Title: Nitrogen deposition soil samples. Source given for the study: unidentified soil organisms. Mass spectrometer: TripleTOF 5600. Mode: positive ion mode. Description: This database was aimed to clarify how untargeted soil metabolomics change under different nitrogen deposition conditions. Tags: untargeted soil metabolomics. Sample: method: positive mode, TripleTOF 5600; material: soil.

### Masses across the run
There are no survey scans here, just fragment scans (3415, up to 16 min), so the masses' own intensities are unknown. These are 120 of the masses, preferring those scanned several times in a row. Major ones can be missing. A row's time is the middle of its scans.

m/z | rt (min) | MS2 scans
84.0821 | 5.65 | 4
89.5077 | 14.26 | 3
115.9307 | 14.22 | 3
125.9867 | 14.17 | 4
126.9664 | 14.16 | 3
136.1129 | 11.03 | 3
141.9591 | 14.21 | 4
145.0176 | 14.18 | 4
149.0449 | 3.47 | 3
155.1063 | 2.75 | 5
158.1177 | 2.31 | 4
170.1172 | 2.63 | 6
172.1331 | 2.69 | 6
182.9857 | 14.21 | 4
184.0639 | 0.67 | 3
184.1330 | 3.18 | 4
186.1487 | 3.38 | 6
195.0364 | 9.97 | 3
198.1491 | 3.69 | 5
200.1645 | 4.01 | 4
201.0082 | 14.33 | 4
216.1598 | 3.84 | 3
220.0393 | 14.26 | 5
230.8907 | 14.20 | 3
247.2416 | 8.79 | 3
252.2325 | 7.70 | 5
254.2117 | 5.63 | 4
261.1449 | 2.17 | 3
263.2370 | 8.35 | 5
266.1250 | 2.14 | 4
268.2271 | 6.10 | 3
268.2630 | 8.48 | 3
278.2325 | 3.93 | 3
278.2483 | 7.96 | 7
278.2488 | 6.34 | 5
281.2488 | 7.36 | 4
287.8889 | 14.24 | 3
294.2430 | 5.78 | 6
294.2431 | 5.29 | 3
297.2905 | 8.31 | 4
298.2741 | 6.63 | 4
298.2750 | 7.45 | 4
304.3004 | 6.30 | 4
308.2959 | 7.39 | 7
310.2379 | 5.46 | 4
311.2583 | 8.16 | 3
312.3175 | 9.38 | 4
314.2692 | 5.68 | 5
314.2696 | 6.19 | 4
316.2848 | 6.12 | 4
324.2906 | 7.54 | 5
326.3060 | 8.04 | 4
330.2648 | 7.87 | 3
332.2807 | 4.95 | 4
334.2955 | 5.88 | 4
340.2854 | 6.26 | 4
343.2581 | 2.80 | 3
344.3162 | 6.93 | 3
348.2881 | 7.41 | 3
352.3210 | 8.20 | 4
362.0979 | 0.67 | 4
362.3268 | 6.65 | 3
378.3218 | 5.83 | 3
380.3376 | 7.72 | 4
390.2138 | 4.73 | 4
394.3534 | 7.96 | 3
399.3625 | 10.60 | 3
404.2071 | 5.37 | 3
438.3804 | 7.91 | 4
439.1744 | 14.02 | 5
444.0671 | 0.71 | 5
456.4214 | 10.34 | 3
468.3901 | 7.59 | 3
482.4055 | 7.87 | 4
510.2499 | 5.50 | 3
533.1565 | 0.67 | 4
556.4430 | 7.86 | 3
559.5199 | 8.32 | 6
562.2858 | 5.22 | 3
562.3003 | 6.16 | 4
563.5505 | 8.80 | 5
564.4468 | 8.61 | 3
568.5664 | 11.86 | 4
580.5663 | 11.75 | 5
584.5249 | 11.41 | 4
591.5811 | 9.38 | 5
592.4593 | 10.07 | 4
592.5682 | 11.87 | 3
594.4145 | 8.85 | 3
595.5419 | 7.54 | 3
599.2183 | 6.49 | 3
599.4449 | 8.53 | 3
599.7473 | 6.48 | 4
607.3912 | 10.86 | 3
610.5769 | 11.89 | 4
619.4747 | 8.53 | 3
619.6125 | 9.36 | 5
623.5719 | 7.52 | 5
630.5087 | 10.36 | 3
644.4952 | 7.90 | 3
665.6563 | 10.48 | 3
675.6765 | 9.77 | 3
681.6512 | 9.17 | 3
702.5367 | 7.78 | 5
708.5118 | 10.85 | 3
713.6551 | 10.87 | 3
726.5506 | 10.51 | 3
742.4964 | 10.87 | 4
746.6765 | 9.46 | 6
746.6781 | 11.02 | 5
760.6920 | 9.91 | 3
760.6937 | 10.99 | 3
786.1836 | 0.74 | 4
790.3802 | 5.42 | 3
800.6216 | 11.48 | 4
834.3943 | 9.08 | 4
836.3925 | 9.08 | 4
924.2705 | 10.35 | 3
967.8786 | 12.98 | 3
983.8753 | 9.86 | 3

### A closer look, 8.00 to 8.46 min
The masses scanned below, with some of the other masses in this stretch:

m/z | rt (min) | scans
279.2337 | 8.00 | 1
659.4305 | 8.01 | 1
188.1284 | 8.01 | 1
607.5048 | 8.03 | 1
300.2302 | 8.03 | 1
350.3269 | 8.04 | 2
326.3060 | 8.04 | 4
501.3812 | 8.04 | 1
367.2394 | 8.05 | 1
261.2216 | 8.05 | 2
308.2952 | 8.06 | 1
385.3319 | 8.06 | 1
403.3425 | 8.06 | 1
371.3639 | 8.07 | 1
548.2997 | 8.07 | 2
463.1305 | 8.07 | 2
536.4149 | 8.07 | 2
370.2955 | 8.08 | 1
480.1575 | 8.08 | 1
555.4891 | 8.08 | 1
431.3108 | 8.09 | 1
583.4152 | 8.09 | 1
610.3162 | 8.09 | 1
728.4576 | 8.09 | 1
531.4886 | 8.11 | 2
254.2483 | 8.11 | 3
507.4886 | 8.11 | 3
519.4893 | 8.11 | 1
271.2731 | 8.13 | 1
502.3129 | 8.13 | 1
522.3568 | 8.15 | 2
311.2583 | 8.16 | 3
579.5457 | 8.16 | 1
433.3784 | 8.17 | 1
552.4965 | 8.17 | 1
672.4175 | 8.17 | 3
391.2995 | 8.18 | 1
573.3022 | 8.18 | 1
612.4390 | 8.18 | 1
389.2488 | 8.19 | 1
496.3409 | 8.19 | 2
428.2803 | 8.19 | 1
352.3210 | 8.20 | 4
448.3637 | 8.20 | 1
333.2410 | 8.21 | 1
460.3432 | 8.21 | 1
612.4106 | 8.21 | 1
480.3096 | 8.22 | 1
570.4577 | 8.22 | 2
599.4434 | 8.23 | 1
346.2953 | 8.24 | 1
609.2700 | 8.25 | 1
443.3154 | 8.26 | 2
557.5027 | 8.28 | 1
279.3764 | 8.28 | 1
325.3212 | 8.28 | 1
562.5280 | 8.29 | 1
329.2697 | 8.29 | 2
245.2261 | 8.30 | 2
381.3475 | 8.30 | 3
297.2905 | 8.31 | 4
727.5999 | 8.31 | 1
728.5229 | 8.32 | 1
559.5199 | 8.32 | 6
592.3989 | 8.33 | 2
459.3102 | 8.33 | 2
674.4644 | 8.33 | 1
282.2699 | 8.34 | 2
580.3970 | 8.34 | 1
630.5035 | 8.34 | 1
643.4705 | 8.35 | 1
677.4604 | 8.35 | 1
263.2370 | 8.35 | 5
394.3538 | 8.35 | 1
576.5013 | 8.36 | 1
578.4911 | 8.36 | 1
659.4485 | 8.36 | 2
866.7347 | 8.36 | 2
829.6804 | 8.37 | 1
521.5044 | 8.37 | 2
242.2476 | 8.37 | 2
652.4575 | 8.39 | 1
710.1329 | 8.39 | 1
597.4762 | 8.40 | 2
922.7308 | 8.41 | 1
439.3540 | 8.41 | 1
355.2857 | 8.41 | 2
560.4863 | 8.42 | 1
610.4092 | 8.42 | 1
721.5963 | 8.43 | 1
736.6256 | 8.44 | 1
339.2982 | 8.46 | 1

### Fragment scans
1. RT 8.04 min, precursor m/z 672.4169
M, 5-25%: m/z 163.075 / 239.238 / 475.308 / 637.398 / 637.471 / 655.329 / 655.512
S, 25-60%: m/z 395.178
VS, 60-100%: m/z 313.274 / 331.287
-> Tentative composition C31H62NO14+.
Assigned peaks:
m/z 331.287 C19H39O4+
m/z 313.274 C19H37O3+
m/z 239.238 C16H31O+
m/z 163.075 C10H11O2+

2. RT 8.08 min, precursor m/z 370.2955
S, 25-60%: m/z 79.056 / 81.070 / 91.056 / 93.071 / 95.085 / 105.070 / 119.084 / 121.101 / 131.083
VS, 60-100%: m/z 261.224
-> Probably MG 18:3, C21H36O4, as [M+NH4]+.
Assigned peaks:
m/z 261.224 C18H29O+
m/z 121.101 C9H13+
m/z 119.084 C9H11+
m/z 105.070 C8H9+
m/z 95.085 C7H11+
m/z 93.071 C7H9+
m/z 91.056 C7H7+
m/z 81.070 C6H9+
m/z 79.056 C6H7+

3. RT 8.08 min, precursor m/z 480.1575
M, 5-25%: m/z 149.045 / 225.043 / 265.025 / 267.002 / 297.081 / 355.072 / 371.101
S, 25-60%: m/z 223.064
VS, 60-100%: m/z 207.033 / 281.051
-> No formula scored well. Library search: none.

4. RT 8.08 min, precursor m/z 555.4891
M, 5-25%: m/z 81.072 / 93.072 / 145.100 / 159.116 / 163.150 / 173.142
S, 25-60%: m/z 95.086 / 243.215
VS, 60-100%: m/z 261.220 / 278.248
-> Tentative composition C36H63N2O2+.
Assigned peaks:
m/z 278.248 C18H32NO+
m/z 261.220 C18H29O+
m/z 159.116 C12H15+
m/z 95.086 C7H11+

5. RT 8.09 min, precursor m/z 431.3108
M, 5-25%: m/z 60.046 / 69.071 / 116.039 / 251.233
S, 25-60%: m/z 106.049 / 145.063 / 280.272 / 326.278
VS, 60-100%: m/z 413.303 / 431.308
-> Losses from the precursor: H2O to 413.303. Fragments with one fitting formula: 69.071 C5H9+. No formula scored well. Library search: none.

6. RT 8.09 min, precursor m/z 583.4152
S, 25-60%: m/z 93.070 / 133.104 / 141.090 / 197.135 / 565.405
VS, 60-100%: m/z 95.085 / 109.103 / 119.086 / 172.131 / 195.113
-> Tentative composition C40H55O3+. The call may need more than this one scan.

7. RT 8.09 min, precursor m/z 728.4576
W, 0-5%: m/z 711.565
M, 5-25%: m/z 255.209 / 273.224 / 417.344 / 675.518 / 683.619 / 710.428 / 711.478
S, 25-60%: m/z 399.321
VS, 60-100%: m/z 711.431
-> Losses from the precursor: NH3 to 711.431. Ranked ion formulas (unconfirmed): C36H67NNaO12+, score 0.10. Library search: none.

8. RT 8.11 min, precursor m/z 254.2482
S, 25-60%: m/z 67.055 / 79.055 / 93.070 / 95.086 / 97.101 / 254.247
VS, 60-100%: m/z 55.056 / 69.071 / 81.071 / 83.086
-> Composition C16H32NO+; not identified further.
Assigned peaks:
m/z 254.247 C16H32NO+ precursor
m/z 97.101 C7H13+ (loss of C9H19NO)
m/z 95.086 C7H11+ (loss of C9H21NO)
m/z 93.070 C7H9+
m/z 83.086 C6H11+ (loss of C10H21NO)
m/z 81.071 C6H9+ (loss of C10H23NO)
m/z 79.055 C6H7+
m/z 69.071 C5H9+ (loss of C11H23NO)
m/z 67.055 C5H7+ (loss of C11H25NO)

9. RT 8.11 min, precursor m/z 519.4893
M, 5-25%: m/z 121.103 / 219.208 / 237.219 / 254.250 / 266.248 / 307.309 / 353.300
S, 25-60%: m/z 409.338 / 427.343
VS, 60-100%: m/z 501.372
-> Fragments with one fitting formula: 121.103 C9H13+. No formula scored well. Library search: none.

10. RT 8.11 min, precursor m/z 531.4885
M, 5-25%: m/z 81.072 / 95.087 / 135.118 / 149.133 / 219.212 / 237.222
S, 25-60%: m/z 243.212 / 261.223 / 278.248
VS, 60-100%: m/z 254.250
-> Fragments with one fitting formula: 149.133 C11H17+, 135.118 C10H15+, 95.087 C7H11+. Ranked ion formulas (unconfirmed): C34H63N2O2+, score 0.35. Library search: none.

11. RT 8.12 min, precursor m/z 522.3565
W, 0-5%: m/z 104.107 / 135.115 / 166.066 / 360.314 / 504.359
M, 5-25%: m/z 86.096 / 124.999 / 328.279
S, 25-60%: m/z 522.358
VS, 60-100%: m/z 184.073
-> Composition C26H53NO7P+; not identified further.
Assigned peaks:
m/z 522.358 C26H53NO7P+ precursor
m/z 184.073 C5H15NO4P+
m/z 86.096 C5H12N+

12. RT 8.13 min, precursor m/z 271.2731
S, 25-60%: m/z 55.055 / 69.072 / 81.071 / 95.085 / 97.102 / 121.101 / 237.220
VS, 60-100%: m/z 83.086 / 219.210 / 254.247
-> C16H35N2O+; most likely C16H34N2O as [M+H]+. No structure assigned. Class: Fatty Acyls.
Possible structures for C16H34N2O [M+H]+ (probability):
16-aminohexadecanamide, NCCCCCCCCCCCCCCCC(N)=O 0.16
not listed 0.84
Assigned peaks:
m/z 254.247 C16H32NO+ (loss of NH3)
m/z 121.101 C9H13+
m/z 97.102 C7H13+ (loss of C9H22N2O)
m/z 95.085 C7H11+
m/z 83.086 C6H11+ (loss of C10H24N2O)
m/z 81.071 C6H9+
m/z 69.072 C5H9+
m/z 55.055 C4H7+

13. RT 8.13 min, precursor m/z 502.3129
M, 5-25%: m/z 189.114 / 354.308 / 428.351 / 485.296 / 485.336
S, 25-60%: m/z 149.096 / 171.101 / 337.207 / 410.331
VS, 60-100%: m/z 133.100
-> No formula scored well. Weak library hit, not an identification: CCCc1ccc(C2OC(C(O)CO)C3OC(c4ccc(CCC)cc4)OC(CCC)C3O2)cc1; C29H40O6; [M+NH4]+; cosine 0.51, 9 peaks.

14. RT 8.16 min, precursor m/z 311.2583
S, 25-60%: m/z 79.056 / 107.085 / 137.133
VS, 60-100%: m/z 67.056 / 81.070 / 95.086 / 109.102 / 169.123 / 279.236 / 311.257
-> Composition C19H35O3+; not identified further. Class: Fatty Acyls.
Assigned peaks:
m/z 311.257 C19H35O3+ precursor
m/z 169.123 C10H17O2+ (loss of C9H18O)
m/z 137.133 C10H17+ (loss of C9H18O3)
m/z 109.102 C8H13+
m/z 107.085 C8H11+
m/z 95.086 C7H11+
m/z 81.070 C6H9+
m/z 79.056 C6H7+

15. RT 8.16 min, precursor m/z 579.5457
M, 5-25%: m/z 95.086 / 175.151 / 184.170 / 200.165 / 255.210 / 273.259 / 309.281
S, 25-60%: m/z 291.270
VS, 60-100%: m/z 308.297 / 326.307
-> Fragments with one fitting formula: 95.086 C7H11+. Ranked ion formulas (unconfirmed): C36H71N2O3+, score 0.48. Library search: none.

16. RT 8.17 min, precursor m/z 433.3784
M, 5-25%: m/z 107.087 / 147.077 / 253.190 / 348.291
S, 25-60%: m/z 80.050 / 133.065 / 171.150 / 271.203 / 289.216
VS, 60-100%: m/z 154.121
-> Fragments with one fitting formula: 107.087 C8H11+, 80.050 C5H6N+. No formula scored well. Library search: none.

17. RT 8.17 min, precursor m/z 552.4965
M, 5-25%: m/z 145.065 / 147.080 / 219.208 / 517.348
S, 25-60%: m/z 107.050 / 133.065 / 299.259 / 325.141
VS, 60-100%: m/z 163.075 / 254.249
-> Tentative composition C34H66NO4+. This scan alone may not settle the call.
Assigned peaks:
m/z 299.259 C18H35O3+
m/z 254.249 C16H32NO+
m/z 163.075 C10H11O2+
m/z 147.080 C10H11O+
m/z 145.065 C10H9O+
m/z 133.065 C9H9O+
m/z 107.050 C7H7O+

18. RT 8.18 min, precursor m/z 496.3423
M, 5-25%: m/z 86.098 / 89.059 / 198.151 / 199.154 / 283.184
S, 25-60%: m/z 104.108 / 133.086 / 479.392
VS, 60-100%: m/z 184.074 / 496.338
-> Fragments are those of a lysophosphatidylcholine. Mass fits LPC 16:0, C24H50NO7P, as [M+H]+.
Assigned peaks:
m/z 496.338 C24H51NO7P+ precursor
m/z 198.151 C11H20NO2+
m/z 184.074 C5H15NO4P+
m/z 104.108 C5H14NO+
m/z 86.098 C5H12N+

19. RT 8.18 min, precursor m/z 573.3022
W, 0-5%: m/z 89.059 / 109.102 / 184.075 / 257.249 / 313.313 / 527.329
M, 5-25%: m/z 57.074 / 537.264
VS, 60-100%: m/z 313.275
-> Probably LPI 16:0, C25H49O12P, as [M+H]+.
Assigned peaks:
m/z 313.275 C19H37O3+

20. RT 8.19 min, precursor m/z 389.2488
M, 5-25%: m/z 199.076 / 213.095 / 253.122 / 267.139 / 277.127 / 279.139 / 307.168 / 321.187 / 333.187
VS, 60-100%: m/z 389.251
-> Losses from the precursor: C4H8 to 333.187, C5H8 to 321.187. Ranked ion formulas (unconfirmed): C19H37N2O4S+, score 0.09. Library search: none.

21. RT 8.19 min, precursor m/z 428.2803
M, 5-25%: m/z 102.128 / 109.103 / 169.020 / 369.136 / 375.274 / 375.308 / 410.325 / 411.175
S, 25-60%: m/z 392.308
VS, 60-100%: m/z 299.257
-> Fragments with one fitting formula: 109.103 C8H13+, 102.128 C6H16N+. No formula scored well. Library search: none.

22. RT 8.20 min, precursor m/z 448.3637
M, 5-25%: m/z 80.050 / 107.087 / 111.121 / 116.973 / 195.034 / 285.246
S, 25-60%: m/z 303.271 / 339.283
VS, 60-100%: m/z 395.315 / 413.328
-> [M+NH4]+ of C24H46O6; a weak lead is Sorbitan stearate, CCCCCCCCCCCCCCCCCC(=O)OCC(O)C1OCC(O)C1O or something close to it. This scan alone may not settle the call.
Assigned peaks:
m/z 413.328 C24H45O5+ (loss of H2O + NH3)
m/z 395.315 C24H43O4+ (loss of 2 H2O + NH3)
m/z 303.271 C21H35O+
m/z 107.087 C8H11+

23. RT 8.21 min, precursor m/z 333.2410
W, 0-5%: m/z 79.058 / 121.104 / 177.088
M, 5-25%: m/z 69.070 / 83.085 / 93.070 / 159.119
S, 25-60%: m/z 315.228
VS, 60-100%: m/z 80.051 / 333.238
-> Composition C19H34NaO3+; not identified further. This ion alone may not settle the call.

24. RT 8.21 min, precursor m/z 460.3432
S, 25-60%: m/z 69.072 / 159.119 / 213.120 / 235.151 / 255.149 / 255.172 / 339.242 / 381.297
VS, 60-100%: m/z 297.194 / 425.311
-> Tentative composition C28H46NO4+.

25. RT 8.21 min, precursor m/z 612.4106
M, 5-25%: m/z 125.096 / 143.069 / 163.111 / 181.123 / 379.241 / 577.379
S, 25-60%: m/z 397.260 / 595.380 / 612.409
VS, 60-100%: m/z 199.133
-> C33H58NO9+; most likely C33H54O9 as [M+NH4]+. No structure assigned. Class: Macrolides and analogues.
Possible structures for C33H54O9 [M+NH4]+ (probability):
CCC1CC2CCC(O2)C(C)C(=O)OC(CC)CC2CCC(O2)C(C)C(=O)OC(CC)CC2CCC(O2)C(C)C(=O)O1 (in silico) 0.16
not listed 0.84
Assigned peaks:
m/z 612.409 C33H58NO9+ precursor
m/z 577.379 C33H53O8+ (loss of H2O + NH3)
m/z 397.260 C22H37O6+
m/z 199.133 C11H19O3+
m/z 181.123 C11H17O2+
m/z 163.111 C11H15O+
m/z 125.096 C8H13O+

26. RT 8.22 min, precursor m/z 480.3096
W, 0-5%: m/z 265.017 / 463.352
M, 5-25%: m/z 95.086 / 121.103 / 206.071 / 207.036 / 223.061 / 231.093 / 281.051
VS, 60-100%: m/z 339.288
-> Level 3: LPE 18:1 | C23H46NO7P | [M+H]+.
Assigned peaks:
m/z 339.288 C21H39O3+ (loss of C2H8NO4P)
m/z 121.103 C9H13+
m/z 95.086 C7H11+

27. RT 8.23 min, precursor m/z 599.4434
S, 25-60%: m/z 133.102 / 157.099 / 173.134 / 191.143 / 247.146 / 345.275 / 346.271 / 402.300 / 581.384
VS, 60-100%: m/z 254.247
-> Fragments with one fitting formula: 173.134 C13H17+, 133.102 C10H13+. No formula scored well. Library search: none.

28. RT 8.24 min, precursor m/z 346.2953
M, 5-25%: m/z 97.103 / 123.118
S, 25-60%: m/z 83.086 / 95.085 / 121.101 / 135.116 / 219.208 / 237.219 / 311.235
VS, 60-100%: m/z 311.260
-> Tentatively the lipid MG 16:1 (C19H36O4, [M+NH4]+). This ion alone may not settle the call.
Assigned peaks:
m/z 311.260 C19H35O3+ (loss of H2O + NH3)
m/z 135.116 C10H15+
m/z 123.118 C9H15+
m/z 121.101 C9H13+
m/z 97.103 C7H13+
m/z 95.085 C7H11+
m/z 83.086 C6H11+

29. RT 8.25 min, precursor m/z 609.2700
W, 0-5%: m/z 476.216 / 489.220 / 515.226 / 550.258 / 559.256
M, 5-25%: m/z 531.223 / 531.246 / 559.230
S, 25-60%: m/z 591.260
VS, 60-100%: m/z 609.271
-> Tentative composition C35H37N4O6+.
Assigned peaks:
m/z 609.271 C35H37N4O6+ precursor
m/z 591.260 C35H35N4O5+ (loss of H2O)
m/z 559.256 C31H35N4O6+ (loss of C4H2)
m/z 559.230 C34H31N4O4+
m/z 531.246 C31H35N2O6+ (loss of C4H2N2)
m/z 531.223 C29H31N4O6+ (loss of C6H6)
m/z 515.226 C29H31N4O5+ (loss of C6H6O)
m/z 489.220 C32H29N2O3+ (loss of C3H8N2O3)

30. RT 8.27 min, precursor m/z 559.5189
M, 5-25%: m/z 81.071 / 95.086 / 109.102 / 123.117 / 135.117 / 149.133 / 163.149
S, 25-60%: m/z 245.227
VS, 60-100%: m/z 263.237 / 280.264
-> Composition C36H67N2O2+; not identified further.
Assigned peaks:
m/z 280.264 C18H34NO+
m/z 263.237 C18H31O+
m/z 245.227 C18H29+
m/z 163.149 C12H19+
m/z 149.133 C11H17+
m/z 135.117 C10H15+
m/z 123.117 C9H15+
m/z 109.102 C8H13+
m/z 95.086 C7H11+
m/z 81.071 C6H9+

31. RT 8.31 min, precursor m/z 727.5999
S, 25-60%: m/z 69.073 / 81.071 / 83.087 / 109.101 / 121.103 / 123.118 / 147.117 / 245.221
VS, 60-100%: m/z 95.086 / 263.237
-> Fragments with one fitting formula: 123.118 C9H15+, 121.103 C9H13+, 95.086 C7H11+, 81.071 C6H9+. No formula scored well. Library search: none.

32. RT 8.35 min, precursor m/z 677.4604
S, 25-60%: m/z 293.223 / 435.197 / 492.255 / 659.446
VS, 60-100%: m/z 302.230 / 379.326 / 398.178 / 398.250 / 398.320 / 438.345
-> No formula scored well. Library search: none.

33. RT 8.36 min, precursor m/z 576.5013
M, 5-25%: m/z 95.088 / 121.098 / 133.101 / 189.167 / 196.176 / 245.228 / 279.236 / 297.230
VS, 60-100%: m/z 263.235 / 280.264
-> Ranked ion formulas (unconfirmed): C36H66NO4+, score 0.48. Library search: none.

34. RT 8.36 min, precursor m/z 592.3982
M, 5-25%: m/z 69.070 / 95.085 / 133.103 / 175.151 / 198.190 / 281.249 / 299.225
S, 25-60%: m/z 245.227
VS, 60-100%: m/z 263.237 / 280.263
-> Fragments with one fitting formula: 69.070 C5H9+. No formula scored well. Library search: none.

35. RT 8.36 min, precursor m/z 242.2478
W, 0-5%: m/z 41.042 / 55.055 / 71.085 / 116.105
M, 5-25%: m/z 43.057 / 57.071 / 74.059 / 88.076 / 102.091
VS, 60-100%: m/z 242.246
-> [M+H]+ of C15H31NO; a weak lead is Pentadecanamide, CCCCCCCCCCCCCCC(N)=O or something close to it. Class: Fatty Acyls.
Possible structures for C15H31NO [M+H]+ (probability):
Pentadecanamide, CCCCCCCCCCCCCCC(N)=O 0.29
not listed 0.71
Assigned peaks:
m/z 242.246 C15H32NO+ precursor
m/z 102.091 C5H12NO+ (loss of C10H20)
m/z 88.076 C4H10NO+ (loss of C11H22)
m/z 74.059 C3H8NO+ (loss of C12H24)
m/z 71.085 C5H11+ (loss of C10H21NO)
m/z 57.071 C4H9+ (loss of C11H23NO)
m/z 55.055 C4H7+ (loss of C11H25NO)

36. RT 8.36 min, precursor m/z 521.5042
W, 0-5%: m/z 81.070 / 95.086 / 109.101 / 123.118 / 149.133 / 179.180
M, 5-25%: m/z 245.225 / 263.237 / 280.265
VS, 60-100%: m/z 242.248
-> Ranked ion formulas (unconfirmed): C33H65N2O2+, score 0.52. Assuming C33H65N2O2+: fragment formulas: 280.265 C18H34NO+, 263.237 C18H31O+, 245.225 C18H29+, 242.248 C15H32NO+, 81.070 C6H9+. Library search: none.

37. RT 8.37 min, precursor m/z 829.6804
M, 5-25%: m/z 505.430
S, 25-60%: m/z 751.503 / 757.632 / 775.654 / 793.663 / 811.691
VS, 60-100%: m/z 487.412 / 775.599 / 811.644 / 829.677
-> Losses from the precursor: 2 H2O to 793.663, 3 H2O to 775.654. No formula scored well. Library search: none.

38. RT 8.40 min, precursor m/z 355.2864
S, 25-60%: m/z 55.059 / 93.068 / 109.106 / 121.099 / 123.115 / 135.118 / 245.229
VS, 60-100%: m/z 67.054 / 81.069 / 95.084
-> Fragments with one fitting formula: 135.118 C10H15+. No formula scored well. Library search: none.

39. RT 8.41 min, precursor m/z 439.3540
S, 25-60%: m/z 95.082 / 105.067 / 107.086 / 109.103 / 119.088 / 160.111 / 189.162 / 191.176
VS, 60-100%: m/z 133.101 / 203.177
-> Composition C30H47O2+; not identified further. This scan alone may not settle the call. Some main peaks are unassigned, so the spectrum may be mixed.

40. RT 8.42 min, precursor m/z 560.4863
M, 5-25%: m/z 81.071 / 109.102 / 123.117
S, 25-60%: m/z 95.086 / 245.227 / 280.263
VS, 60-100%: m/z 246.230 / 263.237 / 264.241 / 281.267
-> Fragments with one fitting formula: 109.102 C8H13+, 95.086 C7H11+, 81.071 C6H9+. No formula scored well. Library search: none.

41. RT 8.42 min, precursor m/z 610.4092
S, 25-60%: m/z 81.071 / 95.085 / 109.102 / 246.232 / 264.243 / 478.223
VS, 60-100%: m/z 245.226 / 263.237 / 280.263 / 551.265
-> Fragments with one fitting formula: 109.102 C8H13+, 81.071 C6H9+. No formula scored well. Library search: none.

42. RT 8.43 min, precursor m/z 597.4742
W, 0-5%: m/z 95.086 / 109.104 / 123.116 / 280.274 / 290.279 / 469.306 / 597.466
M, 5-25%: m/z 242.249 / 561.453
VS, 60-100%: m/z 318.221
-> Tentative composition C36H66KN2O2+. This ion alone may not settle the call.
Assigned peaks:
m/z 561.453 C36H62KN2+ (loss of 2 H2O)
m/z 242.249 C15H32NO+

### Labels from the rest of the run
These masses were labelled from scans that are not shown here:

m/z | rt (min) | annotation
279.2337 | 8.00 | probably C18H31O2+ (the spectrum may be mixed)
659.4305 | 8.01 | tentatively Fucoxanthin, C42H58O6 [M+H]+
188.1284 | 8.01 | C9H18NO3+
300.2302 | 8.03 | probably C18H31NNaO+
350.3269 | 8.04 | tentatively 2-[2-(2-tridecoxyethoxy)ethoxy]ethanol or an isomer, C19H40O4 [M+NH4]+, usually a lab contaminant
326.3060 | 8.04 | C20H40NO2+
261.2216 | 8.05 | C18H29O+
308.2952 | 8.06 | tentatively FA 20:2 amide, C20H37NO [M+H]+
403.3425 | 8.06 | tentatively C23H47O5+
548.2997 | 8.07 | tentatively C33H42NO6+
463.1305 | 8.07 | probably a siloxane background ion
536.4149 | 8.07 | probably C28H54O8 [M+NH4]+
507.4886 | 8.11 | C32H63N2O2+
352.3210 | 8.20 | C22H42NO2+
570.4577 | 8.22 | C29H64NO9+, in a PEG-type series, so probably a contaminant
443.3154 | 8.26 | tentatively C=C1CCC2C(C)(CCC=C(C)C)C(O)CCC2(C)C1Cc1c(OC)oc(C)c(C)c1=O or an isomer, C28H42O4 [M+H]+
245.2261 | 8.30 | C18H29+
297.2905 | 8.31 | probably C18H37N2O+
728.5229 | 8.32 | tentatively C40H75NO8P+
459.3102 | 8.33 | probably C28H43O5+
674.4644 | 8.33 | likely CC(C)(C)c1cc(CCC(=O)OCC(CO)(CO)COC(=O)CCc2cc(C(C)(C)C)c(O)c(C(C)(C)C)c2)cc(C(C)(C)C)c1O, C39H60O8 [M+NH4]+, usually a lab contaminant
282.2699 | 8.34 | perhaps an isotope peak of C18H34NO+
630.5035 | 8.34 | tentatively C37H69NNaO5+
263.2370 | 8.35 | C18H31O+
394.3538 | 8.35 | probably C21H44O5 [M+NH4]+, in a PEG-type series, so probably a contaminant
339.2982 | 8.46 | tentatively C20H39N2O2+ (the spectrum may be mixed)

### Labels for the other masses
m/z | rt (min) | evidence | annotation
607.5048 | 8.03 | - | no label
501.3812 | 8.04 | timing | probably [M+H-H2O]+ of the molecule that gives 536.4149 (C28H54O8)
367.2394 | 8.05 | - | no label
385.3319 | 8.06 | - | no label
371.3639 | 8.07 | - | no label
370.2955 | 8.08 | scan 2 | likely MG 18:3, C21H36O4 [M+NH4]+, though it lies in a PEG-type series
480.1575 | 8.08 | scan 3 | no label
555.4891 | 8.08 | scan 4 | tentatively C36H63N2O2+
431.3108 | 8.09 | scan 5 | no label
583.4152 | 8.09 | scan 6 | tentatively C40H55O3+
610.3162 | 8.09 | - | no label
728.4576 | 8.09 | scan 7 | no label
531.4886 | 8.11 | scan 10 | no label
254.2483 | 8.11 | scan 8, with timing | probably [M+H-NH3]+ of the molecule that gives 271.2731 (C16H34N2O)
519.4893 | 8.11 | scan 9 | no label
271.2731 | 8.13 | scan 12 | probably C16H34N2O [M+H]+
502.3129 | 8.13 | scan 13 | no label
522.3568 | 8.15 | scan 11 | C26H53NO7P+
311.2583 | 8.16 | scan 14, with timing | probably [M+H-H2O]+ of the molecule that gives 346.2953 (tentatively MG 16:1)
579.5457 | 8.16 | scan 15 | no label
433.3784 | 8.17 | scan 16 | no label
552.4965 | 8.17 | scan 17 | tentatively C34H66NO4+
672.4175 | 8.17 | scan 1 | tentatively C31H62NO14+
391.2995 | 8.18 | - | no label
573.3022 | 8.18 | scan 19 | likely LPI 16:0, C25H49O12P [M+H]+
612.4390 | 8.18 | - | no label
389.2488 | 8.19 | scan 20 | no label
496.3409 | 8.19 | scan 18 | LPC 16:0, C24H50NO7P [M+H]+
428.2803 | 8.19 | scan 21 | no label
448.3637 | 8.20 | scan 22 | tentatively Sorbitan stearate or an isomer, C24H46O6 [M+NH4]+, usually a lab contaminant
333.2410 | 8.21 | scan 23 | probably C19H34NaO3+
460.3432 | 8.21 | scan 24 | tentatively C28H46NO4+
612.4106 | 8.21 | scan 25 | probably C33H54O9 [M+NH4]+
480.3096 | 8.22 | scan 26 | LPE 18:1, C23H46NO7P [M+H]+
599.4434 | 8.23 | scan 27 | no label
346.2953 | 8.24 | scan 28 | tentatively MG 16:1, C19H36O4 [M+NH4]+
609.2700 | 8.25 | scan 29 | tentatively C35H37N4O6+
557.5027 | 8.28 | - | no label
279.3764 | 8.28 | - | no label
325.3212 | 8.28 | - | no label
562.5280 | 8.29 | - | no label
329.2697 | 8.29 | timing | probably [M+H]+ of the molecule that gives 346.2953 (tentatively MG 16:1)
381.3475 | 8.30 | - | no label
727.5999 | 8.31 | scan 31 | no label
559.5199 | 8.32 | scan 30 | C36H67N2O2+
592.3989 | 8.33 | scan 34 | no label
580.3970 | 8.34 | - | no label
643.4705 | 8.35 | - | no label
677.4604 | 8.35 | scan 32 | no label
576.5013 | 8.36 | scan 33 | no label
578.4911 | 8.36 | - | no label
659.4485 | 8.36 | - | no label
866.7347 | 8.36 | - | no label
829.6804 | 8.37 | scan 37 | no label
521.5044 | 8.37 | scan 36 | no label
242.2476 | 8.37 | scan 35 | tentatively Pentadecanamide or an isomer, C15H31NO [M+H]+
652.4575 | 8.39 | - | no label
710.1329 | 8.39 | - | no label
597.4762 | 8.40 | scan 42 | tentatively C36H66KN2O2+
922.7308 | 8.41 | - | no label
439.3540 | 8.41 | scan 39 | probably C30H47O2+ (the spectrum may be mixed)
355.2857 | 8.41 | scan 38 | no label
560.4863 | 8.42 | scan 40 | no label
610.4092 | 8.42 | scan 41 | no label
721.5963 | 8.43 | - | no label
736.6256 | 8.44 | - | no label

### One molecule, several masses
- At 8.07 min, 2 masses probably come from one molecule, C28H54O8: 536.4149 [M+NH4]+ and 501.3812 [M+H-H2O]+.
- At 8.13 min, 2 masses probably come from one molecule, C16H34N2O: 271.2731 [M+H]+ and 254.2483 [M+H-NH3]+.
- At 8.24 min, 3 masses probably come from one molecule, tentatively MG 16:1 (C19H36O4): 346.2953 [M+NH4]+, 329.2697 [M+H]+ and 311.2583 [M+H-H2O]+.